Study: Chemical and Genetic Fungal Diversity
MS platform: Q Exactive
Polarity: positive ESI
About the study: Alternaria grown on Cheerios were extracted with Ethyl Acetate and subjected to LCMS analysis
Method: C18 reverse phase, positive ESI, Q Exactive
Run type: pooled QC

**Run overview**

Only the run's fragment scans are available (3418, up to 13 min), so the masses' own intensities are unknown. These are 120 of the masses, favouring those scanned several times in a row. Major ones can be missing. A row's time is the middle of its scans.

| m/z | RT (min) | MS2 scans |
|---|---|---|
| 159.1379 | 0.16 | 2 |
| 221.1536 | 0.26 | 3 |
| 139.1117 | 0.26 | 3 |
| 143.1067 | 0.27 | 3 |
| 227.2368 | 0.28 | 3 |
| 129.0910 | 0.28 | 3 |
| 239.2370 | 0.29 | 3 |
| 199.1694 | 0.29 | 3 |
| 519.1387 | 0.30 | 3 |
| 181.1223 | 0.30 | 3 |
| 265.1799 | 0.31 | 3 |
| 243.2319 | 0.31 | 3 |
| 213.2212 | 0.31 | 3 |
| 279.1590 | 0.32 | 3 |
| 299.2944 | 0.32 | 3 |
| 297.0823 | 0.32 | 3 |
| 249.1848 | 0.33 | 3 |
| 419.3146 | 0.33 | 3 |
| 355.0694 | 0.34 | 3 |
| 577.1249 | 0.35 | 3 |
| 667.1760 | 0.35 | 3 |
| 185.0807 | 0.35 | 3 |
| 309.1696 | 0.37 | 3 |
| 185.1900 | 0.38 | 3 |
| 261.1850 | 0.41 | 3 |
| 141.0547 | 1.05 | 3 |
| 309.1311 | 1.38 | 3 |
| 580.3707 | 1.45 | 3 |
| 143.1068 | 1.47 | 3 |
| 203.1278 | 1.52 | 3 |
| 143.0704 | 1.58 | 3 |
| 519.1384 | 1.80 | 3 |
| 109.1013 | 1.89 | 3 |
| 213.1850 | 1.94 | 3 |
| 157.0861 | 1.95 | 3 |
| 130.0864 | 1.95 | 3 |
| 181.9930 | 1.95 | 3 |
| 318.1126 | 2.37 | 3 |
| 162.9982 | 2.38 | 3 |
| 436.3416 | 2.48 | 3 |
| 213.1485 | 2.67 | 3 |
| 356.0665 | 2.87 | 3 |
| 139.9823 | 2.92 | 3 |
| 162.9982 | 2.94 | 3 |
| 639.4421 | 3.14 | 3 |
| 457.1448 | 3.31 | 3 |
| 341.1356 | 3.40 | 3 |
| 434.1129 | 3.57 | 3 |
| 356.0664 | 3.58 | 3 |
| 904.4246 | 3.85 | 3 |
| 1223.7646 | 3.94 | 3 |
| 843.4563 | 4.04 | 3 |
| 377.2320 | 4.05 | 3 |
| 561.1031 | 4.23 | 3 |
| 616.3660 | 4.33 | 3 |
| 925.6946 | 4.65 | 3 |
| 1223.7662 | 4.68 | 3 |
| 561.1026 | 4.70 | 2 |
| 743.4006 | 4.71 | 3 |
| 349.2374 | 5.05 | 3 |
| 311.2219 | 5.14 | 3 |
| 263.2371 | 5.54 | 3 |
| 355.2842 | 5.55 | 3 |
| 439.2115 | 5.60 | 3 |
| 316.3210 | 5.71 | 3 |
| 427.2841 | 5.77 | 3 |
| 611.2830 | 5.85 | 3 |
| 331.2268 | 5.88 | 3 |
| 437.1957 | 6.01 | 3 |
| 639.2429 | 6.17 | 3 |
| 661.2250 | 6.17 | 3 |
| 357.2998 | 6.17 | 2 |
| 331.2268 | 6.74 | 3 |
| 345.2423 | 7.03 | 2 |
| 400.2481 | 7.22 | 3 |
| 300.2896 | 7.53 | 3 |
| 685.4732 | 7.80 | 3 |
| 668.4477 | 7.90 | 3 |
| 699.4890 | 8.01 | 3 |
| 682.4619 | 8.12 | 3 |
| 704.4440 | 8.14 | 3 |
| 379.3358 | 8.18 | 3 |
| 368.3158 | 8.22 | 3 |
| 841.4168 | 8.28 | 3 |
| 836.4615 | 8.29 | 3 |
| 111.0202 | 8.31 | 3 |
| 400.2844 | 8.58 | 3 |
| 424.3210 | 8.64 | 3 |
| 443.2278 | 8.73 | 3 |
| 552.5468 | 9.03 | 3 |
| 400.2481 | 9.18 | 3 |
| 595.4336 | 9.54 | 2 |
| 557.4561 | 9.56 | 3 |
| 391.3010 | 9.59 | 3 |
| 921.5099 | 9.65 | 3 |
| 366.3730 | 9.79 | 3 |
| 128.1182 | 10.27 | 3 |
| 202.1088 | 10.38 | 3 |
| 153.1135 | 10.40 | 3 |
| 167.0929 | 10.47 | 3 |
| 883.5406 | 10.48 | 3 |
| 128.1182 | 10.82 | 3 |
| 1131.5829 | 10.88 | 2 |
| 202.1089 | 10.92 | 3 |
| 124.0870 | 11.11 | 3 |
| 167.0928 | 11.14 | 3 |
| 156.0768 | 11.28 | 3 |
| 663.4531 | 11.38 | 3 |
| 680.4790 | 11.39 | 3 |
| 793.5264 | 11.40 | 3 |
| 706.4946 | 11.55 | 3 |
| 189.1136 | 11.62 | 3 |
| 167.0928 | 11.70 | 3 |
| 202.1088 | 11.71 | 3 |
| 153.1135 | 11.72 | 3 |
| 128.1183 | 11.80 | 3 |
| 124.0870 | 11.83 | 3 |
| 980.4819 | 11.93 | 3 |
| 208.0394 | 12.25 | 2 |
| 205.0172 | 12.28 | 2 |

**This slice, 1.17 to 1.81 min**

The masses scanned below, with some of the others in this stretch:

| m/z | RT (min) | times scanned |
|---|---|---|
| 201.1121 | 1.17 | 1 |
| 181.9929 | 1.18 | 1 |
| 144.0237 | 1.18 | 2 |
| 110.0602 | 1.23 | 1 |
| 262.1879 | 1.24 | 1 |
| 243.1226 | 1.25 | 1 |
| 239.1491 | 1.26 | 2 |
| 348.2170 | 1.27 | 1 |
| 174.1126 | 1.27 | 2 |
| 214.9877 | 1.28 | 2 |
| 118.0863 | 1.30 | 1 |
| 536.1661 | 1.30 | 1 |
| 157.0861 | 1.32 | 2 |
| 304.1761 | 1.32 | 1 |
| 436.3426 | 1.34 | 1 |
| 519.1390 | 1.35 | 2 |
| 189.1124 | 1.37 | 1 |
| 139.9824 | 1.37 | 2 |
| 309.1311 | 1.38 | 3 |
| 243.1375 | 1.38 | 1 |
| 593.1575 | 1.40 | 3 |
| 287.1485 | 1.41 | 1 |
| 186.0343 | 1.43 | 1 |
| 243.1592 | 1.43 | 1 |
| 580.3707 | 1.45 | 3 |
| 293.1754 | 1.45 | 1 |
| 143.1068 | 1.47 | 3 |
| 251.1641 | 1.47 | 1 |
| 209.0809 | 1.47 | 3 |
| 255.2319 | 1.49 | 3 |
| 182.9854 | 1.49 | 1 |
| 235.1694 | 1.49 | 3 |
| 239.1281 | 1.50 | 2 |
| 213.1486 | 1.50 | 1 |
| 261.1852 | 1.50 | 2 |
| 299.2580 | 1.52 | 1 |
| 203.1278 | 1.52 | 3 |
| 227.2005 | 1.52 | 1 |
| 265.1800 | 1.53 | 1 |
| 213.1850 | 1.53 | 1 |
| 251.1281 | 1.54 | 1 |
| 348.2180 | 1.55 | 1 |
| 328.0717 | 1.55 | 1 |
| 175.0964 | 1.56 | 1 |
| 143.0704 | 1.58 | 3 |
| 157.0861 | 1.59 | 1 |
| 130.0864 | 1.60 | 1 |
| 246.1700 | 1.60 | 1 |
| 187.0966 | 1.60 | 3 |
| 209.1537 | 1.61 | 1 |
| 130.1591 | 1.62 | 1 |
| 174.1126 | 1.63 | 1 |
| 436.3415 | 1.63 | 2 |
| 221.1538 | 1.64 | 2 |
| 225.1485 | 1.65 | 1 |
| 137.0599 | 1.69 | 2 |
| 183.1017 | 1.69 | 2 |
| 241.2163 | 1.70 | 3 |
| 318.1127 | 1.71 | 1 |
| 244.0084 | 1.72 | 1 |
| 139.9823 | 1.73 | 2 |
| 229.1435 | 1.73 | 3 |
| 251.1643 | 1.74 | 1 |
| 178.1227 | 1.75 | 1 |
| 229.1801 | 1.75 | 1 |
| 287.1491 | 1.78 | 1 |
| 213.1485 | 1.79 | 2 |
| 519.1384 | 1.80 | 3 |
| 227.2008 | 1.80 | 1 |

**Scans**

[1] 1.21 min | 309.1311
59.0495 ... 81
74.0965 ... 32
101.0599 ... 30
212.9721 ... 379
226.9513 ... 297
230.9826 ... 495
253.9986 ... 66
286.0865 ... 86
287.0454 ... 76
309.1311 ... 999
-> Ion formula probably C14H22NaO6+. This scan alone may not settle the call. Some main peaks are unassigned, so the spectrum may be mixed.

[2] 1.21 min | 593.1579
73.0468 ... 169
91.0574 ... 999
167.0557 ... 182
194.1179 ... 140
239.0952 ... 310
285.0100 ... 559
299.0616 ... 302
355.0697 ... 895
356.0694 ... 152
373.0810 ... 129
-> Likely siloxane background ion.

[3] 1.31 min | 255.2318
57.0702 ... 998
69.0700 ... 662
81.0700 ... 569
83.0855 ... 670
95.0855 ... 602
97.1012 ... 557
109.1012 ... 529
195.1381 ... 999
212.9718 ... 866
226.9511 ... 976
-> Ion formula C16H31O2+; adduct and structure open. Likely class: Fatty Acyls.
Assigned peaks: m/z 57.0702 C4H9+; m/z 69.0700 C5H9+; m/z 81.0700 C6H9+; m/z 83.0855 C6H11+; m/z 95.0855 C7H11+; m/z 97.1012 C7H13+; m/z 109.1012 C8H13+

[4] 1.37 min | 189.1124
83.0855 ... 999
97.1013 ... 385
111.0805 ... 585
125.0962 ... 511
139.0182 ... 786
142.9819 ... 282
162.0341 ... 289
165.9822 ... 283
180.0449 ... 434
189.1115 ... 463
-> Ion formula C9H17O4+; adduct and structure open.
Possible structures for C9H16O4 [M+H]+ (probability): Azelaic acid, O=C(O)CCCCCCCC(=O)O, p=0.10; something else, p=0.90
Assigned peaks: m/z 83.0855 C6H11+; m/z 97.1013 C7H13+ loss of C2H4O4; m/z 111.0805 C7H11O+ loss of C2H6O3; m/z 125.0962 C8H13O+ loss of CH2O2 + H2O; m/z 189.1115 C9H17O4+ precursor

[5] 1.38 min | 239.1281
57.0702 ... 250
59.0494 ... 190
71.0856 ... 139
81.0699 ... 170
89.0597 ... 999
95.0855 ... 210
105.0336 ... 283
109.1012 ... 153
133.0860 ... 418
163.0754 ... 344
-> C13H19O4+; most likely C13H18O4 as [M+H]+. No structure assigned. This scan alone may not settle the call.
Assigned peaks: m/z 57.0702 C4H9+; m/z 59.0494 C3H7O+; m/z 71.0856 C5H11+; m/z 81.0699 C6H9+; m/z 89.0597 C4H9O2+; m/z 95.0855 C7H11+; m/z 105.0336 C7H5O+; m/z 109.1012 C8H13+; m/z 133.0860 C6H13O3+; m/z 163.0754 C10H11O2+ loss of C3H8O2

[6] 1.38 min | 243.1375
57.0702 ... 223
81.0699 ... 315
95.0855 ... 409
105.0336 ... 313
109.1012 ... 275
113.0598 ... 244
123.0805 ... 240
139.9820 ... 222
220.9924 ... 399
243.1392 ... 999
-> Ion formula probably C16H19O2+.
Assigned peaks: m/z 57.0702 C4H9+; m/z 81.0699 C6H9+; m/z 95.0855 C7H11+; m/z 105.0336 C7H5O+; m/z 109.1012 C8H13+; m/z 113.0598 C6H9O2+; m/z 123.0805 C8H11O+; m/z 243.1392 C16H19O2+ precursor

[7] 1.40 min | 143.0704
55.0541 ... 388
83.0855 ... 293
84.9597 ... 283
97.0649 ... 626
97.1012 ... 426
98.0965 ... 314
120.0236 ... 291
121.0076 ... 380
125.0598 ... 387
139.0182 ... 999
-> Ion formula C7H11O3+; adduct and structure open.

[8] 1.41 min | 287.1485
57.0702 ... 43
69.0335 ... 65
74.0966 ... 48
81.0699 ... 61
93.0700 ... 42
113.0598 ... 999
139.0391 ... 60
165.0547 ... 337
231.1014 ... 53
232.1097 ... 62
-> [M+H]+ of C14H22O6; best candidate, uncertain: C=C(C)C(=O)OCCOCCOCCOC(=O)C(=C)C. Likely class: Carboxylic acids and derivatives.
Possible structures for C14H22O6 [M+H]+ (probability): C=C(C)C(=O)OCCOCCOCCOC(=O)C(=C)C, p=0.65; something else, p=0.35
Assigned peaks: m/z 57.0702 C4H9+; m/z 69.0335 C4H5O+; m/z 81.0699 C6H9+; m/z 93.0700 C7H9+; m/z 113.0598 C6H9O2+; m/z 139.0391 C7H7O3+

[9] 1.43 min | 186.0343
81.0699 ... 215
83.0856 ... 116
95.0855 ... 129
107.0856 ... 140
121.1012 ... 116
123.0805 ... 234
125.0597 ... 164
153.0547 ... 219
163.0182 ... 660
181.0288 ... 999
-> By mass alone: 153.0547 C8H9O3+, 125.0597 C7H9O2+.

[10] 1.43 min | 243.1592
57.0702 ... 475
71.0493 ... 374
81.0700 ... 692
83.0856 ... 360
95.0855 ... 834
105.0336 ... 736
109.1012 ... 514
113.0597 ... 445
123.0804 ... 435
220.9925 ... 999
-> Ion formula probably C13H23O4+.
Assigned peaks: m/z 57.0702 C4H9+; m/z 71.0493 C4H7O+; m/z 81.0700 C6H9+; m/z 83.0856 C6H11+; m/z 95.0855 C7H11+; m/z 105.0336 C7H5O+; m/z 109.1012 C8H13+; m/z 113.0597 C6H9O2+; m/z 123.0804 C8H11O+

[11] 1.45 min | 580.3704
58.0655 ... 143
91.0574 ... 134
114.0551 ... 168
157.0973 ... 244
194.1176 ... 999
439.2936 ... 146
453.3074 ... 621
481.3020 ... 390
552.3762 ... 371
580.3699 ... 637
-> Neutral formula C29H49N5O7 ([M+H]+); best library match 3-L-Valinedestruxin B, SMILES O=C1CCNC(=O)C(C)N(C)C(=O)C(C(C)C)NC(=O)C(C(C)CC)NC(=O)C2CCCN2C(=O)C(CC(C)C)O1. No standard was run, so an isomer is possible. Compound class: Organic acids and derivatives > Peptidomimetics.
Assigned peaks: m/z 58.0655 C3H8N+; m/z 114.0551 C5H8NO2+; m/z 157.0973 C7H13N2O2+; m/z 194.1176 C11H16NO2+; m/z 453.3074 C23H41N4O5+; m/z 481.3020 C24H41N4O6+ loss of C5H9NO; m/z 552.3762 C28H50N5O6+ loss of CO; m/z 580.3699 C29H50N5O7+ precursor

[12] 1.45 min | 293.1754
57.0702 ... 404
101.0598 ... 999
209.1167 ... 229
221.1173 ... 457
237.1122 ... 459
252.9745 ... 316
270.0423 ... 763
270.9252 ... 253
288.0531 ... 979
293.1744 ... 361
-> Ion formula probably C17H25O4+. This scan alone may not settle the call.
Assigned peaks: m/z 57.0702 C4H9+; m/z 101.0598 C5H9O2+; m/z 209.1167 C12H17O3+ loss of C5H8O; m/z 221.1173 C13H17O3+ loss of C4H8O; m/z 237.1122 C13H17O4+ loss of C4H8; m/z 293.1744 C17H25O4+ precursor

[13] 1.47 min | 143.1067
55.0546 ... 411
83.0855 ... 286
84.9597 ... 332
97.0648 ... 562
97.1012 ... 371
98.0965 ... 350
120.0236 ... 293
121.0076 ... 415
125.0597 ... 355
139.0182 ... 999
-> C8H15O2+; most likely C8H14O2 as [M+H]+. No structure assigned.

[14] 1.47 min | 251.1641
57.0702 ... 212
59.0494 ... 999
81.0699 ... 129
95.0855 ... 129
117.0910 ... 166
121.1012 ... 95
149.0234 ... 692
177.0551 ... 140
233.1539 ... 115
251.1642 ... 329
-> Ion formula C15H23O3+; adduct and structure open. This scan alone may not settle the call.
Assigned peaks: m/z 57.0702 C4H9+; m/z 59.0494 C3H7O+; m/z 81.0699 C6H9+; m/z 95.0855 C7H11+; m/z 117.0910 C6H13O2+; m/z 233.1539 C15H21O2+ loss of H2O; m/z 251.1642 C15H23O3+ precursor

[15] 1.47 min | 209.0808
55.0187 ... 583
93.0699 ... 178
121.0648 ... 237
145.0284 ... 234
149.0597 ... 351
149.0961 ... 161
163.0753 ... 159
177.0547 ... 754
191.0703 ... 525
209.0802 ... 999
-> Ion formula C11H13O4+; adduct and structure open.
Assigned peaks: m/z 55.0187 C3H3O+; m/z 93.0699 C7H9+; m/z 121.0648 C8H9O+ loss of C3H4O3; m/z 145.0284 C9H5O2+; m/z 149.0597 C9H9O2+ loss of C2H4O2; m/z 163.0753 C10H11O2+ loss of CH2O2; m/z 177.0547 C10H9O3+ loss of CH4O; m/z 191.0703 C11H11O3+ loss of H2O; m/z 209.0802 C11H13O4+ precursor

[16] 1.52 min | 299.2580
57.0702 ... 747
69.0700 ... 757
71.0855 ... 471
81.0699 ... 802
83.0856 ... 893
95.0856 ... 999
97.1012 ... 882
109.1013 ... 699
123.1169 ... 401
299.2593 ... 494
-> Ion formula C18H35O3+; adduct and structure open. Likely class: Fatty Acyls.
Assigned peaks: m/z 57.0702 C4H9+; m/z 69.0700 C5H9+; m/z 71.0855 C5H11+; m/z 81.0699 C6H9+; m/z 83.0856 C6H11+; m/z 95.0856 C7H11+; m/z 97.1012 C7H13+; m/z 109.1013 C8H13+; m/z 123.1169 C9H15+; m/z 299.2593 C18H35O3+ precursor

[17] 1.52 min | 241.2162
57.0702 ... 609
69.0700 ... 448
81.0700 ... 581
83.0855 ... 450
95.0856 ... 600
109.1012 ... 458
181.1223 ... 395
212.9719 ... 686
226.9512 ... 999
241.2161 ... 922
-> C15H29O2+; most likely C15H28O2 as [M+H]+. No structure assigned.
Assigned peaks: m/z 57.0702 C4H9+; m/z 69.0700 C5H9+; m/z 81.0700 C6H9+; m/z 83.0855 C6H11+; m/z 95.0856 C7H11+; m/z 109.1012 C8H13+; m/z 241.2161 C15H29O2+ precursor

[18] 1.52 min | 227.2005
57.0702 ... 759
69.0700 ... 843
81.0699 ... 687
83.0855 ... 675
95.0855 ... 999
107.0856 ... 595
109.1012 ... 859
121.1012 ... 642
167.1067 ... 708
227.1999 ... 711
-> C14H27O2+; most likely C14H26O2 as [M+H]+. No structure assigned. Likely class: Fatty Acyls.
Assigned peaks: m/z 57.0702 C4H9+; m/z 69.0700 C5H9+; m/z 81.0699 C6H9+; m/z 83.0855 C6H11+; m/z 95.0855 C7H11+; m/z 107.0856 C8H11+; m/z 109.1012 C8H13+; m/z 227.1999 C14H27O2+ precursor

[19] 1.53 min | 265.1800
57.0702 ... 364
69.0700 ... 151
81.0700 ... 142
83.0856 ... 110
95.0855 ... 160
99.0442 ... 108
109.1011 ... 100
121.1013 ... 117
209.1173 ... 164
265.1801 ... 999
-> Ion formula C16H25O3+; adduct and structure open.
Assigned peaks: m/z 57.0702 C4H9+; m/z 69.0700 C5H9+; m/z 81.0700 C6H9+; m/z 83.0856 C6H11+; m/z 95.0855 C7H11+; m/z 99.0442 C5H7O2+; m/z 109.1011 C8H13+; m/z 209.1173 C12H17O3+ loss of C4H8; m/z 265.1801 C16H25O3+ precursor

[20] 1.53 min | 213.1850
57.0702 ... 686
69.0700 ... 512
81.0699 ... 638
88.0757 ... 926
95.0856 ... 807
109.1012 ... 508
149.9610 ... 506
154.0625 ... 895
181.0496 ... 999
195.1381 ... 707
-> C13H25O2+; most likely C13H24O2 as [M+H]+. No structure assigned.
Assigned peaks: m/z 57.0702 C4H9+; m/z 69.0700 C5H9+; m/z 81.0699 C6H9+; m/z 95.0856 C7H11+; m/z 109.1012 C8H13+

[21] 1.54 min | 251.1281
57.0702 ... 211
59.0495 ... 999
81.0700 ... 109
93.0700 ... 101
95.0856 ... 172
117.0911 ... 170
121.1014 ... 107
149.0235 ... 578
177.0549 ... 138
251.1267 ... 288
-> C14H19O4+; most likely C14H18O4 as [M+H]+. No structure assigned.
Assigned peaks: m/z 57.0702 C4H9+; m/z 59.0495 C3H7O+; m/z 81.0700 C6H9+; m/z 93.0700 C7H9+; m/z 95.0856 C7H11+; m/z 117.0911 C6H13O2+; m/z 149.0235 C8H5O3+; m/z 177.0549 C10H9O3+ loss of C4H10O; m/z 251.1267 C14H19O4+ precursor

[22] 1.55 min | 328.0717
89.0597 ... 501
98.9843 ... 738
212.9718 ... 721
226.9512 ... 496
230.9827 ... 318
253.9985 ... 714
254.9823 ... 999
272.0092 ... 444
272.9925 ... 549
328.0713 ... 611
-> Precursor loses C4H8 to 272.0092. By mass alone: 89.0597 C4H9O2+. Often a marker: 89.0597 (polyethylene glycol unit); isomers are possible.

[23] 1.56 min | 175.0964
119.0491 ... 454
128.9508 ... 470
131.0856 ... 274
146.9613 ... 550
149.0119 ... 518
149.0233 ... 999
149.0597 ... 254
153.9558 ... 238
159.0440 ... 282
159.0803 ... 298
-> C8H15O4+; most likely C8H14O4 as [M+H]+. No structure assigned. Some main peaks are unassigned, so the spectrum may be mixed.

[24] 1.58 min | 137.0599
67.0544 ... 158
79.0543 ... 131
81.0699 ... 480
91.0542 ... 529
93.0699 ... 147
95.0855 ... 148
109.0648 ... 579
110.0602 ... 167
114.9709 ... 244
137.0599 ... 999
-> C8H9O2+; most likely C8H8O2 as [M+H]+. No structure assigned.
Possible structures for C8H8O2 [M+H]+ (probability): 4-ethylcyclohexa-3,5-diene-1,2-dione, CCC1=CC(=O)C(=O)C=C1, p=0.05; 3-ethylcyclohexa-3,5-diene-1,2-dione, CCC1=CC=CC(=O)C1=O, p=0.05; 2,6-Dimethylbenzoquinone, CC1=CC(=O)C=C(C)C1=O, p=0.04; something else, p=0.86
Assigned peaks: m/z 67.0544 C5H7+ loss of C3H2O2; m/z 79.0543 C6H7+ loss of C2H2O2; m/z 81.0699 C6H9+ loss of C2O2; m/z 91.0542 C7H7+ loss of CH2O2; m/z 93.0699 C7H9+ loss of CO2; m/z 109.0648 C7H9O+ loss of CO; m/z 137.0599 C8H9O2+ precursor

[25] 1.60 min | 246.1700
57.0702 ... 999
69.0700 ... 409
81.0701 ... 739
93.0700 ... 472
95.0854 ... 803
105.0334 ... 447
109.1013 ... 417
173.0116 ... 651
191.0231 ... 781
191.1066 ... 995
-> Ion formula C12H24NO4+; adduct and structure open.
Assigned peaks: m/z 57.0702 C4H9+; m/z 69.0700 C5H9+; m/z 81.0701 C6H9+; m/z 93.0700 C7H9+; m/z 95.0854 C7H11+; m/z 105.0334 C7H5O+; m/z 109.1013 C8H13+

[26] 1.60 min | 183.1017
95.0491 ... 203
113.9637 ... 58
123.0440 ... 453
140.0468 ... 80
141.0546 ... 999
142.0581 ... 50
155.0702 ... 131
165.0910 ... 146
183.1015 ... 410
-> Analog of 2-Methyl-5-(prop-1-en-2-yl)cyclohex-3-enone (C=C(C)C1C=CC(C)C(=O)C1); mass difference +31.9898, +O2. Formula C10H14O3, [M+H]+. Reads as two more oxygens. The formula is firmer than the structure.
Assigned peaks: m/z 95.0491 C6H7O+ loss of C4H8O2; m/z 123.0440 C7H7O2+ loss of C3H8O; m/z 141.0546 C7H9O3+ loss of C3H6; m/z 155.0702 C8H11O3+ loss of C2H4; m/z 165.0910 C10H13O2+ loss of H2O; m/z 183.1015 C10H15O3+ precursor

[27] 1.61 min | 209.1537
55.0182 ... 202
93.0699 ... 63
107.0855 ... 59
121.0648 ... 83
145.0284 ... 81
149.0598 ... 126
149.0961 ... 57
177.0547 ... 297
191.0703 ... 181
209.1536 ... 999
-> C13H21O2+; most likely C13H20O2 as [M+H]+. No structure assigned.
Possible structures for C13H20O2 [M+H]+ (probability): CC(=O)C=CC12OC1(C)CCCC2(C)C, p=0.08; hydroxy-beta-ionone, CC(=O)C=CC1=C(C)CC(O)CC1(C)C, p=0.03; something else, p=0.89
Assigned peaks: m/z 55.0182 C3H3O+; m/z 93.0699 C7H9+; m/z 107.0855 C8H11+; m/z 121.0648 C8H9O+ loss of C5H12O; m/z 149.0961 C10H13O+ loss of C3H8O; m/z 209.1536 C13H21O2+ precursor

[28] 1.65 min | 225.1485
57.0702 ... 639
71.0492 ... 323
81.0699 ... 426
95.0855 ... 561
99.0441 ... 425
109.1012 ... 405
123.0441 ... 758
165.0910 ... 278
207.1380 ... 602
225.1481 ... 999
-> C13H21O3+; most likely C13H20O3 as [M+H]+. No structure assigned.
Assigned peaks: m/z 57.0702 C4H9+; m/z 71.0492 C4H7O+; m/z 81.0699 C6H9+; m/z 95.0855 C7H11+; m/z 99.0441 C5H7O2+; m/z 109.1012 C8H13+; m/z 123.0441 C7H7O2+; m/z 165.0910 C10H13O2+ loss of C3H8O; m/z 207.1380 C13H19O2+ loss of H2O; m/z 225.1481 C13H21O3+ precursor

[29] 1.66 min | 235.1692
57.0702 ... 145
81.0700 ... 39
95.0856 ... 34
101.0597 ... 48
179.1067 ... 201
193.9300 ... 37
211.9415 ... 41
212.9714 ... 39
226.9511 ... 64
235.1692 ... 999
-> Ion formula C15H23O2+; adduct and structure open.
Assigned peaks: m/z 57.0702 C4H9+; m/z 81.0700 C6H9+; m/z 95.0856 C7H11+; m/z 101.0597 C5H9O2+; m/z 179.1067 C11H15O2+ loss of C4H8; m/z 235.1692 C15H23O2+ precursor

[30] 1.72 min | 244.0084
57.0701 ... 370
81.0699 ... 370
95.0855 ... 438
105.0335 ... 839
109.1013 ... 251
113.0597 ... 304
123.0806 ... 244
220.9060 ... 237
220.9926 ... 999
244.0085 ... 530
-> No confident match or formula.

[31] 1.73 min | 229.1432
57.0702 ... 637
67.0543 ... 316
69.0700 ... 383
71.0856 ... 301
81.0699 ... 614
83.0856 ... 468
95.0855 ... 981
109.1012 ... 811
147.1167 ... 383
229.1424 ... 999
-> C12H21O4+; most likely C12H20O4 as [M+H]+. No structure assigned.
Assigned peaks: m/z 57.0702 C4H9+; m/z 67.0543 C5H7+; m/z 69.0700 C5H9+; m/z 71.0856 C5H11+; m/z 81.0699 C6H9+; m/z 83.0856 C6H11+; m/z 95.0855 C7H11+; m/z 109.1012 C8H13+; m/z 147.1167 C11H15+; m/z 229.1424 C12H21O4+ precursor

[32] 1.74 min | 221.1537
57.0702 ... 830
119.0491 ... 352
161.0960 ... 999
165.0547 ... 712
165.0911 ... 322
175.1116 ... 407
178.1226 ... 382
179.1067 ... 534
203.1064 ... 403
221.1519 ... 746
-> Ion formula C14H21O2+; adduct and structure open.
Assigned peaks: m/z 57.0702 C4H9+; m/z 119.0491 C8H7O+; m/z 161.0960 C11H13O+ loss of C3H8O; m/z 165.0911 C10H13O2+ loss of C4H8; m/z 175.1116 C12H15O+ loss of C2H6O; m/z 179.1067 C11H15O2+ loss of C3H6; m/z 221.1519 C14H21O2+ precursor

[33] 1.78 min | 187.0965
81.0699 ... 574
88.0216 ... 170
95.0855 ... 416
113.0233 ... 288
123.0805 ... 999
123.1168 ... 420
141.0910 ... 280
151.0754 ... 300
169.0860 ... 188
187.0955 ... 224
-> Ion formula C9H15O4+; adduct and structure open.
Assigned peaks: m/z 81.0699 C6H9+; m/z 95.0855 C7H11+ loss of C2H4O4; m/z 113.0233 C5H5O3+ loss of C4H10O; m/z 123.0805 C8H11O+ loss of CH2O2 + H2O; m/z 141.0910 C8H13O2+ loss of CH2O2; m/z 151.0754 C9H11O2+ loss of 2 H2O; m/z 169.0860 C9H13O3+ loss of H2O; m/z 187.0955 C9H15O4+ precursor

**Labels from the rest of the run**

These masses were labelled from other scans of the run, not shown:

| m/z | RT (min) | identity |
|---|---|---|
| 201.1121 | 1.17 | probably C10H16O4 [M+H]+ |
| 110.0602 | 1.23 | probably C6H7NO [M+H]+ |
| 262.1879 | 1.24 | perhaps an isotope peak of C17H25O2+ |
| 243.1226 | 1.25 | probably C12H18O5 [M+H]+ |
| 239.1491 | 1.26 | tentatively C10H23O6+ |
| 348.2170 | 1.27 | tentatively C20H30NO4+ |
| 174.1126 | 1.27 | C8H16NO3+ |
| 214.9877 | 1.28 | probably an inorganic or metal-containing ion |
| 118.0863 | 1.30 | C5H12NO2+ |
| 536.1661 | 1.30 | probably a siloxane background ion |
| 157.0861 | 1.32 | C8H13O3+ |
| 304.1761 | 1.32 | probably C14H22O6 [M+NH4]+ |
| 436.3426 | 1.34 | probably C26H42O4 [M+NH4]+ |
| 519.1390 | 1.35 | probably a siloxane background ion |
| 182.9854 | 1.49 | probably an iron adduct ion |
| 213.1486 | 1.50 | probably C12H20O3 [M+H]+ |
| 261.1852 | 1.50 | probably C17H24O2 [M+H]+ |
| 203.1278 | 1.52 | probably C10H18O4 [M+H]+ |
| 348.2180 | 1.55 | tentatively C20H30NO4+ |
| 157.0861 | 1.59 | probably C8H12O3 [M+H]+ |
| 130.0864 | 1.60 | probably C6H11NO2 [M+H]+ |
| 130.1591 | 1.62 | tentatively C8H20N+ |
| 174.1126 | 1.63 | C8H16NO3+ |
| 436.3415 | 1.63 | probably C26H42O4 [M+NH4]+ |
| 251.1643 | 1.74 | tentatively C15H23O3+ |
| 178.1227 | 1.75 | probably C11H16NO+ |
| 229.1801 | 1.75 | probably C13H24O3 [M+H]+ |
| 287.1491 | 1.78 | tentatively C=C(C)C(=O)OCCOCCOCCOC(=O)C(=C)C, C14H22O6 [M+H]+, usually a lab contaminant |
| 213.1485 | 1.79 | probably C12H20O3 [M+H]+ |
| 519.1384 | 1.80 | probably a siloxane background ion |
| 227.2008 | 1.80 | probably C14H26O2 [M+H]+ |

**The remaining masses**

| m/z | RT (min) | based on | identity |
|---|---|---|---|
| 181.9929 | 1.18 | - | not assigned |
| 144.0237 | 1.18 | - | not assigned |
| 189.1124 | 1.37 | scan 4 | C9H17O4+ |
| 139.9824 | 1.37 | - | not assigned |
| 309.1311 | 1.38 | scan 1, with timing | probably [M+Na]+ of the molecule that gives 287.1485 (tentatively C=C(C)C(=O)OCCOCCOCCOC(=O)C(=C)C), usually a lab contaminant |
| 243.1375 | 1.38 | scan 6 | tentatively C16H19O2+ |
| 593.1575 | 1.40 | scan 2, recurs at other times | probably a siloxane background ion (perhaps background, or a peak's tail) |
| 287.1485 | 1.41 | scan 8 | tentatively C=C(C)C(=O)OCCOCCOCCOC(=O)C(=C)C, C14H22O6 [M+H]+, usually a lab contaminant |
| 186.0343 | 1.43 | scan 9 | not assigned |
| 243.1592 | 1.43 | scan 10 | tentatively C13H23O4+ |
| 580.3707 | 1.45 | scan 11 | putatively 3-L-Valinedestruxin B or an isomer, C29H49N5O7 [M+H]+ |
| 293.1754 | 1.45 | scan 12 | tentatively C17H25O4+ |
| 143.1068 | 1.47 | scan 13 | probably C8H14O2 [M+H]+ |
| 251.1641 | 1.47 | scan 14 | probably C15H23O3+ |
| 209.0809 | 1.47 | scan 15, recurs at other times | C11H13O4+ (perhaps background, or a peak's tail) |
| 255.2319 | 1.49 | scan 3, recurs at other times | C16H31O2+ (perhaps background, or a peak's tail) |
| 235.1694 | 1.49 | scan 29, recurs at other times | C15H23O2+ (perhaps background, or a peak's tail) |
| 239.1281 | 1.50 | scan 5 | probably C13H18O4 [M+H]+ |
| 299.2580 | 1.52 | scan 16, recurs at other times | C18H35O3+ (perhaps background, or a peak's tail) |
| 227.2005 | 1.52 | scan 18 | probably C14H26O2 [M+H]+ |
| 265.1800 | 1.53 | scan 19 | C16H25O3+ |
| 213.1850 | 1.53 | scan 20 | probably C13H24O2 [M+H]+ |
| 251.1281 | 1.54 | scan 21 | probably C14H18O4 [M+H]+ |
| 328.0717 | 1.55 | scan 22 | not assigned |
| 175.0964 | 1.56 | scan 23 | probably C8H14O4 [M+H]+ (the spectrum may be mixed) |
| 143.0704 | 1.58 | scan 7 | probably C7H11O3+ |
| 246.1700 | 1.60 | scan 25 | C12H24NO4+ |
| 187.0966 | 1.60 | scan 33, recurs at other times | C9H15O4+ (perhaps background, or a peak's tail) |
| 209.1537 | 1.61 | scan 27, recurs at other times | probably C13H20O2 [M+H]+ (perhaps background, or a peak's tail) |
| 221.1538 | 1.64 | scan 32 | C14H21O2+ |
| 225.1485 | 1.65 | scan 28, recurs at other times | probably C13H20O3 [M+H]+ (perhaps background, or a peak's tail) |
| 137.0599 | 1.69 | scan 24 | probably C8H8O2 [M+H]+ |
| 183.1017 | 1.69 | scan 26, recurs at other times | probably C10H14O3 [M+H]+ (perhaps background, or a peak's tail) |
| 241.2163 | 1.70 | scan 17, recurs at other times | probably C15H28O2 [M+H]+ (perhaps background, or a peak's tail) |
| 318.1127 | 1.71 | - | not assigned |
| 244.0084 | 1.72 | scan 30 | not assigned |
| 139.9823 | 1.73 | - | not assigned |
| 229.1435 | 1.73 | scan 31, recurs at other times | probably C12H20O4 [M+H]+ (perhaps background, or a peak's tail) |

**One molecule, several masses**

- At 1.41 min, 2 masses probably come from one molecule, tentatively C=C(C)C(=O)OCCOCCOCCOC(=O)C(=C)C (C14H22O6), usually a lab contaminant: 287.1485 [M+H]+ and 309.1311 [M+Na]+.